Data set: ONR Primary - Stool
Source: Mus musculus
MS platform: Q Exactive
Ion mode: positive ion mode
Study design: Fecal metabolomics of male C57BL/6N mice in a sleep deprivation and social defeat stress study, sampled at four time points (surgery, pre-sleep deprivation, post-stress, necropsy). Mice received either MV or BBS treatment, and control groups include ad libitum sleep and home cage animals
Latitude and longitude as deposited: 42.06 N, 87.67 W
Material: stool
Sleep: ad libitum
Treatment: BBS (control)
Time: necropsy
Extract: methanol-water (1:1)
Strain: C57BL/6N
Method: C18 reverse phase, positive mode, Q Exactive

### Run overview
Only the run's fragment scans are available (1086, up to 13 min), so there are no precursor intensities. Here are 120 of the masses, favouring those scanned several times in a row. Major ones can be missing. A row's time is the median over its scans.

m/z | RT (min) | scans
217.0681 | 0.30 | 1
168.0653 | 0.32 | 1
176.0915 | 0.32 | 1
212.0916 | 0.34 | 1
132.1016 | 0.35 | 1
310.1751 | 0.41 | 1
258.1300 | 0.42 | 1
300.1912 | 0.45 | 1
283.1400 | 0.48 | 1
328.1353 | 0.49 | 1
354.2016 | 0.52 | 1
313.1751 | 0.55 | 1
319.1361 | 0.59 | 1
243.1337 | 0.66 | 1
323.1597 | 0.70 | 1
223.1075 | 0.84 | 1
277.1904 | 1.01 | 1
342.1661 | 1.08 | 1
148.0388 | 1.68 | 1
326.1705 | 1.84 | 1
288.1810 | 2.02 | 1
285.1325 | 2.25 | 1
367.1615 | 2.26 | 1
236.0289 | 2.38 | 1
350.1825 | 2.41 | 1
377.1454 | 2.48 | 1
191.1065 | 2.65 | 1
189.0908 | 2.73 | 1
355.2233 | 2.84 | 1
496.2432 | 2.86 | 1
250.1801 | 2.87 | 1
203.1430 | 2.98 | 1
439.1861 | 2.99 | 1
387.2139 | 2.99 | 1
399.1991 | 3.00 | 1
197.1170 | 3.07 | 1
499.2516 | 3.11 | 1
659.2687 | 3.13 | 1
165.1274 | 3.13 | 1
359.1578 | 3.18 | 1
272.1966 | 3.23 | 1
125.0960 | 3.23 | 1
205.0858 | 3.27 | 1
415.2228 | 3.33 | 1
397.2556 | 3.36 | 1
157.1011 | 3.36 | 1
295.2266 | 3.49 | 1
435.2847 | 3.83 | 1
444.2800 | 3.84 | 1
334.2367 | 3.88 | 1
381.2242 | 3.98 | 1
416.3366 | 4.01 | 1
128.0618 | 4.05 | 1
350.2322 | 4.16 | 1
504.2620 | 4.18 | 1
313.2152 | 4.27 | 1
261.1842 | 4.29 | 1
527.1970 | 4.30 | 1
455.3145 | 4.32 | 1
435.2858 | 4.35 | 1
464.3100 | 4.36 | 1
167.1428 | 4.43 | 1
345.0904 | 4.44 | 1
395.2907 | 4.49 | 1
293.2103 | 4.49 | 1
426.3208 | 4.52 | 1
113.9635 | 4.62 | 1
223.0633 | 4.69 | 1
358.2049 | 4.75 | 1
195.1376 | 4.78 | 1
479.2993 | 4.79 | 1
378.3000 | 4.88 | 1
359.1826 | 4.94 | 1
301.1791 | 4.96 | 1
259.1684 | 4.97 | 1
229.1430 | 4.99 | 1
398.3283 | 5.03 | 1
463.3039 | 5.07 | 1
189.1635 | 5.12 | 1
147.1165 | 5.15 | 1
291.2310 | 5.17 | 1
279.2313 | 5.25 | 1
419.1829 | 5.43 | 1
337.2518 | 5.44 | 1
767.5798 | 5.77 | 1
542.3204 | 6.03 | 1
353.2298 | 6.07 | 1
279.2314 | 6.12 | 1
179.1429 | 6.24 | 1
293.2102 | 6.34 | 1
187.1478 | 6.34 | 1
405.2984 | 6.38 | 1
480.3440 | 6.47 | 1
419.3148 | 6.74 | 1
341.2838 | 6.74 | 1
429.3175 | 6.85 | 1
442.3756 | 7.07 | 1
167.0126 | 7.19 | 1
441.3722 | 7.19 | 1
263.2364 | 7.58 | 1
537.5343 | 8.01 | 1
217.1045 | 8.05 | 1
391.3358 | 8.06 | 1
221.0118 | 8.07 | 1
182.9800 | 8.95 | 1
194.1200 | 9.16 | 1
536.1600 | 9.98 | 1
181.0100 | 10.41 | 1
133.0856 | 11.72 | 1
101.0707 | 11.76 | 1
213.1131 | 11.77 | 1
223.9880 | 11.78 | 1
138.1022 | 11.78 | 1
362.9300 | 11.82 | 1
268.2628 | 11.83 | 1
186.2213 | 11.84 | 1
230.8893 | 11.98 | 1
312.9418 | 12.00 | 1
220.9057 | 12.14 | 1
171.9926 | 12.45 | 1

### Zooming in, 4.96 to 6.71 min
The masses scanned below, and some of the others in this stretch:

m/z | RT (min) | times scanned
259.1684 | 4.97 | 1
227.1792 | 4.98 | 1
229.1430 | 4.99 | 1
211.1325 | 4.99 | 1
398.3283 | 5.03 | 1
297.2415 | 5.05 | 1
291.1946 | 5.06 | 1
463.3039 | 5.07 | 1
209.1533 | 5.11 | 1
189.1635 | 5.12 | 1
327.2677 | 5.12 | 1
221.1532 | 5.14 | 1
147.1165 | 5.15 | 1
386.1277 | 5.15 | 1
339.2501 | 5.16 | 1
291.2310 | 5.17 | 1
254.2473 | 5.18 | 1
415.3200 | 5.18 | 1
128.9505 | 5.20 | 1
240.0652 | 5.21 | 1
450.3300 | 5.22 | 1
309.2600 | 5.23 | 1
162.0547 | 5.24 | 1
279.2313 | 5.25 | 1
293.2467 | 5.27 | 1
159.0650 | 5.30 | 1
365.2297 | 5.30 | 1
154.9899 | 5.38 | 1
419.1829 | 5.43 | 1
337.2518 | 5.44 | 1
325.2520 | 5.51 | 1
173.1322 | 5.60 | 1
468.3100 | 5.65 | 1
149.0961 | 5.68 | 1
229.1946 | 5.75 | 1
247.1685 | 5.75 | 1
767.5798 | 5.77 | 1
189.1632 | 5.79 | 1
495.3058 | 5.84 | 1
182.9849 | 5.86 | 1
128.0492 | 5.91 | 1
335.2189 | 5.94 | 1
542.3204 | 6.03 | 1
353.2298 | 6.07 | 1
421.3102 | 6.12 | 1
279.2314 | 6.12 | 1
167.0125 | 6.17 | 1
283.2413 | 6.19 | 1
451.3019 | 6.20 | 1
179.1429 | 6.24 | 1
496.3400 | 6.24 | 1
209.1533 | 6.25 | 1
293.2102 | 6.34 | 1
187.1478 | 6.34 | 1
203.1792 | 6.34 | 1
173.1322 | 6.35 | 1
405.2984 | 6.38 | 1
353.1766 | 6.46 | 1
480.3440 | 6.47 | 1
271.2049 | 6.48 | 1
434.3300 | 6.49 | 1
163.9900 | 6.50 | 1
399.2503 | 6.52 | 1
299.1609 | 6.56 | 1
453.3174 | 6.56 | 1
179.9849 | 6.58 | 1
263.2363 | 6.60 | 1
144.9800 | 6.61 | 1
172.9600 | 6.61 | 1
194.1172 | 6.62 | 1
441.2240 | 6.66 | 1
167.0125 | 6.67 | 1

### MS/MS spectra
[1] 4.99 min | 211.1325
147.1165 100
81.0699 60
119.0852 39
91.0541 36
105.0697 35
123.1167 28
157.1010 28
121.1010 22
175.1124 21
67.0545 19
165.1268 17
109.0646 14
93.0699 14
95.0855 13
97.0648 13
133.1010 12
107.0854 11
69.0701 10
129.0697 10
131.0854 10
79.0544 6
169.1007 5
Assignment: Assigned product ions: 147.1165 C11H15+, 81.0699 C6H9+. A weak lead: FA 12:2;O2, C12H20O4, [M+H-H2O]+. Estimated probability 0.50.

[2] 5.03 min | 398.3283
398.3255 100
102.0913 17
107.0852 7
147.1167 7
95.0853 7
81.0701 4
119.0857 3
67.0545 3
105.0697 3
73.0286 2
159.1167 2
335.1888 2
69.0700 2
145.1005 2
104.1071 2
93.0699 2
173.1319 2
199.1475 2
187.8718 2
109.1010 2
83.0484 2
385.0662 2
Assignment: Tentative composition C23H44NO4+. Estimated probability 0.79.

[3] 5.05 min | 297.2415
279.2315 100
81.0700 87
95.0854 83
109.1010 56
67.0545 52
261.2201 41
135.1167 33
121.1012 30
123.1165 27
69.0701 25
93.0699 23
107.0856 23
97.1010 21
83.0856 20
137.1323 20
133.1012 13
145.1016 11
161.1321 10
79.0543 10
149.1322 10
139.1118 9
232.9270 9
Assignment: A weak lead: FA 18:1;O2, C18H34O4, [M+H-H2O]+. Estimated probability 0.55.

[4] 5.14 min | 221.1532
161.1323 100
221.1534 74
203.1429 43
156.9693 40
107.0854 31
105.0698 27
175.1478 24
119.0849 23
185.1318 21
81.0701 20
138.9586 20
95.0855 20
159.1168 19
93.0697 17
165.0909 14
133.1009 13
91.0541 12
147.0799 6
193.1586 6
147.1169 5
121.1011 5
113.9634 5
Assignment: Ion C14H21O2+, likely [M+H]+ of C14H20O2; structure open. Estimated probability 0.89.

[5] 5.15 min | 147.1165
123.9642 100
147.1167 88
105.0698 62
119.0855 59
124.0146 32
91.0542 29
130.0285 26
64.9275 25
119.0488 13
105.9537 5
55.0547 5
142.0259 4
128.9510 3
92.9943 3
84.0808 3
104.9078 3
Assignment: Fragment formulas: 119.0855 C9H11+, 105.0698 C8H9+, 91.0542 C7H7+, 55.0547 C4H7+. Tentative composition C11H15+.

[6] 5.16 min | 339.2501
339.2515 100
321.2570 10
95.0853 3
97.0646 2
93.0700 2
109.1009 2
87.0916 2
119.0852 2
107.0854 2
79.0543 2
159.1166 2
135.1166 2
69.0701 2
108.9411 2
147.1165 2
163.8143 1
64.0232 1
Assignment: Ion C18H36NaO4+, likely [M+Na]+ of C18H36O4; structure open. Estimated probability 0.71.
Possible structures for C18H36O4 [M+Na]+ (probability): 9,10-Dihydroxystearic acid, CCCCCCCCC(O)C(O)CCCCCCCC(=O)O: 0.34 | something else: 0.66

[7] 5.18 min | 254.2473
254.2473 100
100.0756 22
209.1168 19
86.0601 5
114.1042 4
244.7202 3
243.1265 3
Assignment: Tentative composition C16H32NO+. Estimated probability 0.73.

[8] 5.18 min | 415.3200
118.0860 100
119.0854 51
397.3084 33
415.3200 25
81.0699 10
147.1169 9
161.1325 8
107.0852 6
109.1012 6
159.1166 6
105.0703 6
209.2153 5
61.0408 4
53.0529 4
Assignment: The ion is C27H43O3+. This scan alone may not settle the call.

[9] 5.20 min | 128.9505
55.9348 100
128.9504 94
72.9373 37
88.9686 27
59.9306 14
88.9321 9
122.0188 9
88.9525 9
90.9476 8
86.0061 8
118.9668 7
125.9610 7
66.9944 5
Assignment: Likely inorganic or metal-containing ion. Estimated probability 0.80.

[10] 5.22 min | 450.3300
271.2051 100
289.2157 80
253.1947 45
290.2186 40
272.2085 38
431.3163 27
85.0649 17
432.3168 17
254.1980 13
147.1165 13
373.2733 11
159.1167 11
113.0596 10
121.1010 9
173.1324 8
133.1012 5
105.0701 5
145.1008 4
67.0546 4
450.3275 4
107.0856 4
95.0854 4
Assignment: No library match. No formula scored well. Fragments with one fitting formula: 159.1167 C12H15+, 147.1165 C11H15+, 121.1010 C9H13+, 113.0596 C6H9O2+, 85.0649 C5H9O+.

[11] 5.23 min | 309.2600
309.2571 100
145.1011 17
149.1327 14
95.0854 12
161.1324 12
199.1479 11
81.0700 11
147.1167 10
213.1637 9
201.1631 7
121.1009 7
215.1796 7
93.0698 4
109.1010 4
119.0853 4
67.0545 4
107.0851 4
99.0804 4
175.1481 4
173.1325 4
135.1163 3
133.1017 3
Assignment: Tentative composition C23H33+. Estimated probability 0.70.

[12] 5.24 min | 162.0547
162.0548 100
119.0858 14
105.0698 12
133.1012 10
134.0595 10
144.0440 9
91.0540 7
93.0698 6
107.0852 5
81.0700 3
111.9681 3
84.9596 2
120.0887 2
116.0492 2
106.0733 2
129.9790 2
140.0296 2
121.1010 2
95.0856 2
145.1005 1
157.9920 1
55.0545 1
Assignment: Ion C9H8NO2+, likely [M+H]+ of C9H7NO2; structure open.

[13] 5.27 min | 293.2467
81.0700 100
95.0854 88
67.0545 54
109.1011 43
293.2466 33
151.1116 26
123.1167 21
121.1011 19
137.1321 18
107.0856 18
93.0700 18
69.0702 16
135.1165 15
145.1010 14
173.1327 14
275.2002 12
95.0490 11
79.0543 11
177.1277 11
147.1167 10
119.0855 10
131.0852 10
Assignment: A weak lead: FA 18:3 methyl ester, C19H32O2, [M+H]+. Estimated probability 0.84.

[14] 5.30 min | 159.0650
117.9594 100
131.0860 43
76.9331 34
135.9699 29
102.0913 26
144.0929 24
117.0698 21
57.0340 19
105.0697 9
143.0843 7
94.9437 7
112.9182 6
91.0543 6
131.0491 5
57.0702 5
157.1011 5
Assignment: Likely inorganic or metal-containing ion. This scan alone may not settle the call. Estimated probability 0.78.

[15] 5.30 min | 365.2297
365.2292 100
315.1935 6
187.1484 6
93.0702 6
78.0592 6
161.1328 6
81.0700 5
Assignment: Tentative composition C19H34NaO5+. This scan alone may not settle the call. Estimated probability 0.79.

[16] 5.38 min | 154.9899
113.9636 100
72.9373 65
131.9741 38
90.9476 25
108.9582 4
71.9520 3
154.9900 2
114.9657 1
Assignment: Likely inorganic or metal-containing ion. Estimated probability 0.80.

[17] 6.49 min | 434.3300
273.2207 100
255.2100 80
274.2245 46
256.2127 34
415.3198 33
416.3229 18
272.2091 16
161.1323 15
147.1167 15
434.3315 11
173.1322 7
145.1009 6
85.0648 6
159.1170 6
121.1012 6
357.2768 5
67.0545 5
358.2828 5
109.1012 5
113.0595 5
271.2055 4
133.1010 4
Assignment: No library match. No formula scored well. Fragments with one fitting formula: 173.1322 C13H17+, 161.1323 C12H17+, 147.1167 C11H15+, 145.1009 C11H13+, 85.0648 C5H9O+.

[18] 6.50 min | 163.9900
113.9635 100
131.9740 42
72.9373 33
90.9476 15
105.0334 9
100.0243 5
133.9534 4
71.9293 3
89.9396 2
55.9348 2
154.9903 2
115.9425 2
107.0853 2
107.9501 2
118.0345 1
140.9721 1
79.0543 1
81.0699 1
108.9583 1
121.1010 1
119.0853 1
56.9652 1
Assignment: Likely inorganic or metal-containing ion. Estimated probability 0.80.

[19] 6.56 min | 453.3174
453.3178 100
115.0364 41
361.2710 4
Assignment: Assigned ions: 361.2710 C21H38NaO3+, 115.0364 C3H8NaO3+. Ion C24H46NaO6+, likely [M+Na]+ of C24H46O6; structure open. Estimated probability 0.99.

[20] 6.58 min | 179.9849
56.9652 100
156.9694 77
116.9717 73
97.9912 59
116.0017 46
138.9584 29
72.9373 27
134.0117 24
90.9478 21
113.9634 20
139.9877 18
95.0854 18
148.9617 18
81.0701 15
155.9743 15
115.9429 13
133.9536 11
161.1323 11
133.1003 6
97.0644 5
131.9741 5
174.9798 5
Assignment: Likely inorganic or metal-containing ion. Estimated probability 0.80.

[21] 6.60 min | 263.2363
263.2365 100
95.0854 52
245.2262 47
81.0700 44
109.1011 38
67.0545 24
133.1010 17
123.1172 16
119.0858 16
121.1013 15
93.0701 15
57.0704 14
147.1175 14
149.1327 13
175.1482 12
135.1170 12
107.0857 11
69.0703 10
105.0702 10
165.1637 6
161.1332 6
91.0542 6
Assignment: Fragments: 245.2262 C18H29+, 109.1011 C8H13+, 95.0854 C7H11+, 81.0700 C6H9+. The ion is C18H31O+. Estimated probability 1.00. Class: Fatty Acyls.

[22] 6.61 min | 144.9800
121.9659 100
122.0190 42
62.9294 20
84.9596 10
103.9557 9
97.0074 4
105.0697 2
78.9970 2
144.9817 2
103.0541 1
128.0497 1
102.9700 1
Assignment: Likely inorganic or metal-containing ion. Estimated probability 0.80.

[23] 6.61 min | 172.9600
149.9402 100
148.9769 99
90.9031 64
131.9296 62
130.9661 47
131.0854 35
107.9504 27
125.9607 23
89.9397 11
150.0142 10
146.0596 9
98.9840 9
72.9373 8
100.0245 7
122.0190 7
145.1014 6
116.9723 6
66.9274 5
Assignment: Likely inorganic or metal-containing ion. Estimated probability 0.80.

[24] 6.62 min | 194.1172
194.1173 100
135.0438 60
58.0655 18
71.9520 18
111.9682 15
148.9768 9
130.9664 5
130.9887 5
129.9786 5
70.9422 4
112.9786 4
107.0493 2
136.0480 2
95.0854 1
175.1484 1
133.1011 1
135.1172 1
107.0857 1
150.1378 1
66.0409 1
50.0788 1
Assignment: Ion C11H16NO2+, likely [M]+ of C11H16NO2; structure open. Estimated probability 0.80.
Possible structures for C11H16NO2 [M]+ (probability): (4-carboxyphenyl)methyl-trimethylazanium, C[N+](C)(C)Cc1ccc(C(=O)O)cc1: 0.48 | (3-carboxyphenyl)methyl-trimethylazanium, C[N+](C)(C)Cc1cccc(C(=O)O)c1: 0.03 | something else: 0.49

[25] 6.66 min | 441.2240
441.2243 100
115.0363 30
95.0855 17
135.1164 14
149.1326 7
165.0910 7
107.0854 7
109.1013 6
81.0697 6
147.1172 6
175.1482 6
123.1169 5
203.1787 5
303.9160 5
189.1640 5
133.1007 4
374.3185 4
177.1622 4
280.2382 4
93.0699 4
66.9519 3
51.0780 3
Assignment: Fragments: 135.1164 C10H15+, 115.0363 C3H8NaO3+, 95.0855 C7H11+. Ion C24H34NaO6+, likely [M+Na]+ of C24H34O6; structure open. Estimated probability 0.71.

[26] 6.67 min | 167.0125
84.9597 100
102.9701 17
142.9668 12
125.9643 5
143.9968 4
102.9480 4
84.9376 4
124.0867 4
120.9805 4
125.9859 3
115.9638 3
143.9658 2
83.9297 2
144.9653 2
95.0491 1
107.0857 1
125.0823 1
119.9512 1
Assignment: Likely inorganic or metal-containing ion. Estimated probability 0.80.

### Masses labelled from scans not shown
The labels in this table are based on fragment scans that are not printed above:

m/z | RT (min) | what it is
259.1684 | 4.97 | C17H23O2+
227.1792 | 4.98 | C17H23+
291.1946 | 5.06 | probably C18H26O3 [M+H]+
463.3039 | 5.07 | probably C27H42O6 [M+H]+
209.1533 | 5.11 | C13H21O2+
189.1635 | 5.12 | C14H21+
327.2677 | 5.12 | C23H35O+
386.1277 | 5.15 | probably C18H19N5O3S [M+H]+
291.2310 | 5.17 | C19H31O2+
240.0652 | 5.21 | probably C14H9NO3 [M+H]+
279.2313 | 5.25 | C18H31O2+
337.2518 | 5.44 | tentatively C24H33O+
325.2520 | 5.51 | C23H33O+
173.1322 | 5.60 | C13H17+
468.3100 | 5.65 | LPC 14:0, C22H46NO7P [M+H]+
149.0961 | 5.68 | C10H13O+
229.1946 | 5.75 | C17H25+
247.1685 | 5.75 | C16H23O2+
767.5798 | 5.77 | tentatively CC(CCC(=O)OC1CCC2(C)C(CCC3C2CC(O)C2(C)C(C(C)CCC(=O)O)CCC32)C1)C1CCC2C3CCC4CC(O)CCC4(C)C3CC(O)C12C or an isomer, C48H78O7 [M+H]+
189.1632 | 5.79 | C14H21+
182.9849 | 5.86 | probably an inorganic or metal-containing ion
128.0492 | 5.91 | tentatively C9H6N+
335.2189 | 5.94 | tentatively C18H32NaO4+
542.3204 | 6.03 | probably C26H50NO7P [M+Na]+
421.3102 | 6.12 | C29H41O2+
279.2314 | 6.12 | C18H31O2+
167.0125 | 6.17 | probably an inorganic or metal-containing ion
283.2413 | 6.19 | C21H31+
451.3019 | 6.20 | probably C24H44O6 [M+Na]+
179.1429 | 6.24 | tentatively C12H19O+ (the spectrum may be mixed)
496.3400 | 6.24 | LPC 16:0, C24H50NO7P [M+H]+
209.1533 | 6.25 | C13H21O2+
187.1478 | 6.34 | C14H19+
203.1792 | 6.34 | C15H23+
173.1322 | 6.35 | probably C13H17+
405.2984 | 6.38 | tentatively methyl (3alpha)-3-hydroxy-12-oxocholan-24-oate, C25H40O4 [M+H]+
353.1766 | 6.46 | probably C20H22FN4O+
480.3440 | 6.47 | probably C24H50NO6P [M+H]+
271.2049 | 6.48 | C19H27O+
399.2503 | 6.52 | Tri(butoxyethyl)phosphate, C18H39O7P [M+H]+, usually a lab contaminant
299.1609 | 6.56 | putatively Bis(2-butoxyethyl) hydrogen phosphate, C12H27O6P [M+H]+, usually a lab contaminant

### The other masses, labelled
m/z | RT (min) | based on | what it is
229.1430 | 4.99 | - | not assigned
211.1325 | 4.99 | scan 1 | tentatively FA 12:2;O2, C12H20O4 [M+H-H2O]+
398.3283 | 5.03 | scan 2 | tentatively C23H44NO4+
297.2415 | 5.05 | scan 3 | tentatively FA 18:1;O2, C18H34O4 [M+H-H2O]+
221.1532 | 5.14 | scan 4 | probably C14H20O2 [M+H]+
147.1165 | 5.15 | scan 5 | tentatively C11H15+
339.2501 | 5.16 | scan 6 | probably C18H36O4 [M+Na]+
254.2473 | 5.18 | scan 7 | tentatively C16H32NO+
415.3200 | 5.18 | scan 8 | probably C27H43O3+
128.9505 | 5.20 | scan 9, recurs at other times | probably an inorganic or metal-containing ion (perhaps background, or a peak's tail)
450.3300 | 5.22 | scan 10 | not assigned
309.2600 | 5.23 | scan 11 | tentatively C23H33+
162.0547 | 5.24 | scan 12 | probably C9H7NO2 [M+H]+
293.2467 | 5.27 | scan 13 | tentatively FA 18:3 methyl ester, C19H32O2 [M+H]+
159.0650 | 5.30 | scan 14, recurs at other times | probably an inorganic or metal-containing ion (perhaps background, or a peak's tail)
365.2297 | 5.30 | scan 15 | tentatively C19H34NaO5+
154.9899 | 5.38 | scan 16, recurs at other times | probably an inorganic or metal-containing ion (perhaps background, or a peak's tail)
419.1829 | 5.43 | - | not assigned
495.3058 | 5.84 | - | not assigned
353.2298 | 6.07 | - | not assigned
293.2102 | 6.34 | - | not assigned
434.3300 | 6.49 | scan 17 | not assigned
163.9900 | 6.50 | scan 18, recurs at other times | probably an inorganic or metal-containing ion (perhaps background, or a peak's tail)
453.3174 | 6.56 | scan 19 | probably C24H46O6 [M+Na]+
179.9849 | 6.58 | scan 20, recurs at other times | probably an inorganic or metal-containing ion (perhaps background, or a peak's tail)
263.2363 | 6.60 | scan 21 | C18H31O+
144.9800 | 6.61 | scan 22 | probably an inorganic or metal-containing ion
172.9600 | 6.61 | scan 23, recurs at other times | probably an inorganic or metal-containing ion (perhaps background, or a peak's tail)
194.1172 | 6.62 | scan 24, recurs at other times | probably C11H16NO2 [M]+ (perhaps background, or a peak's tail)
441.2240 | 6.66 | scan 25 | probably C24H34O6 [M+Na]+
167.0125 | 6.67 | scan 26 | probably an inorganic or metal-containing ion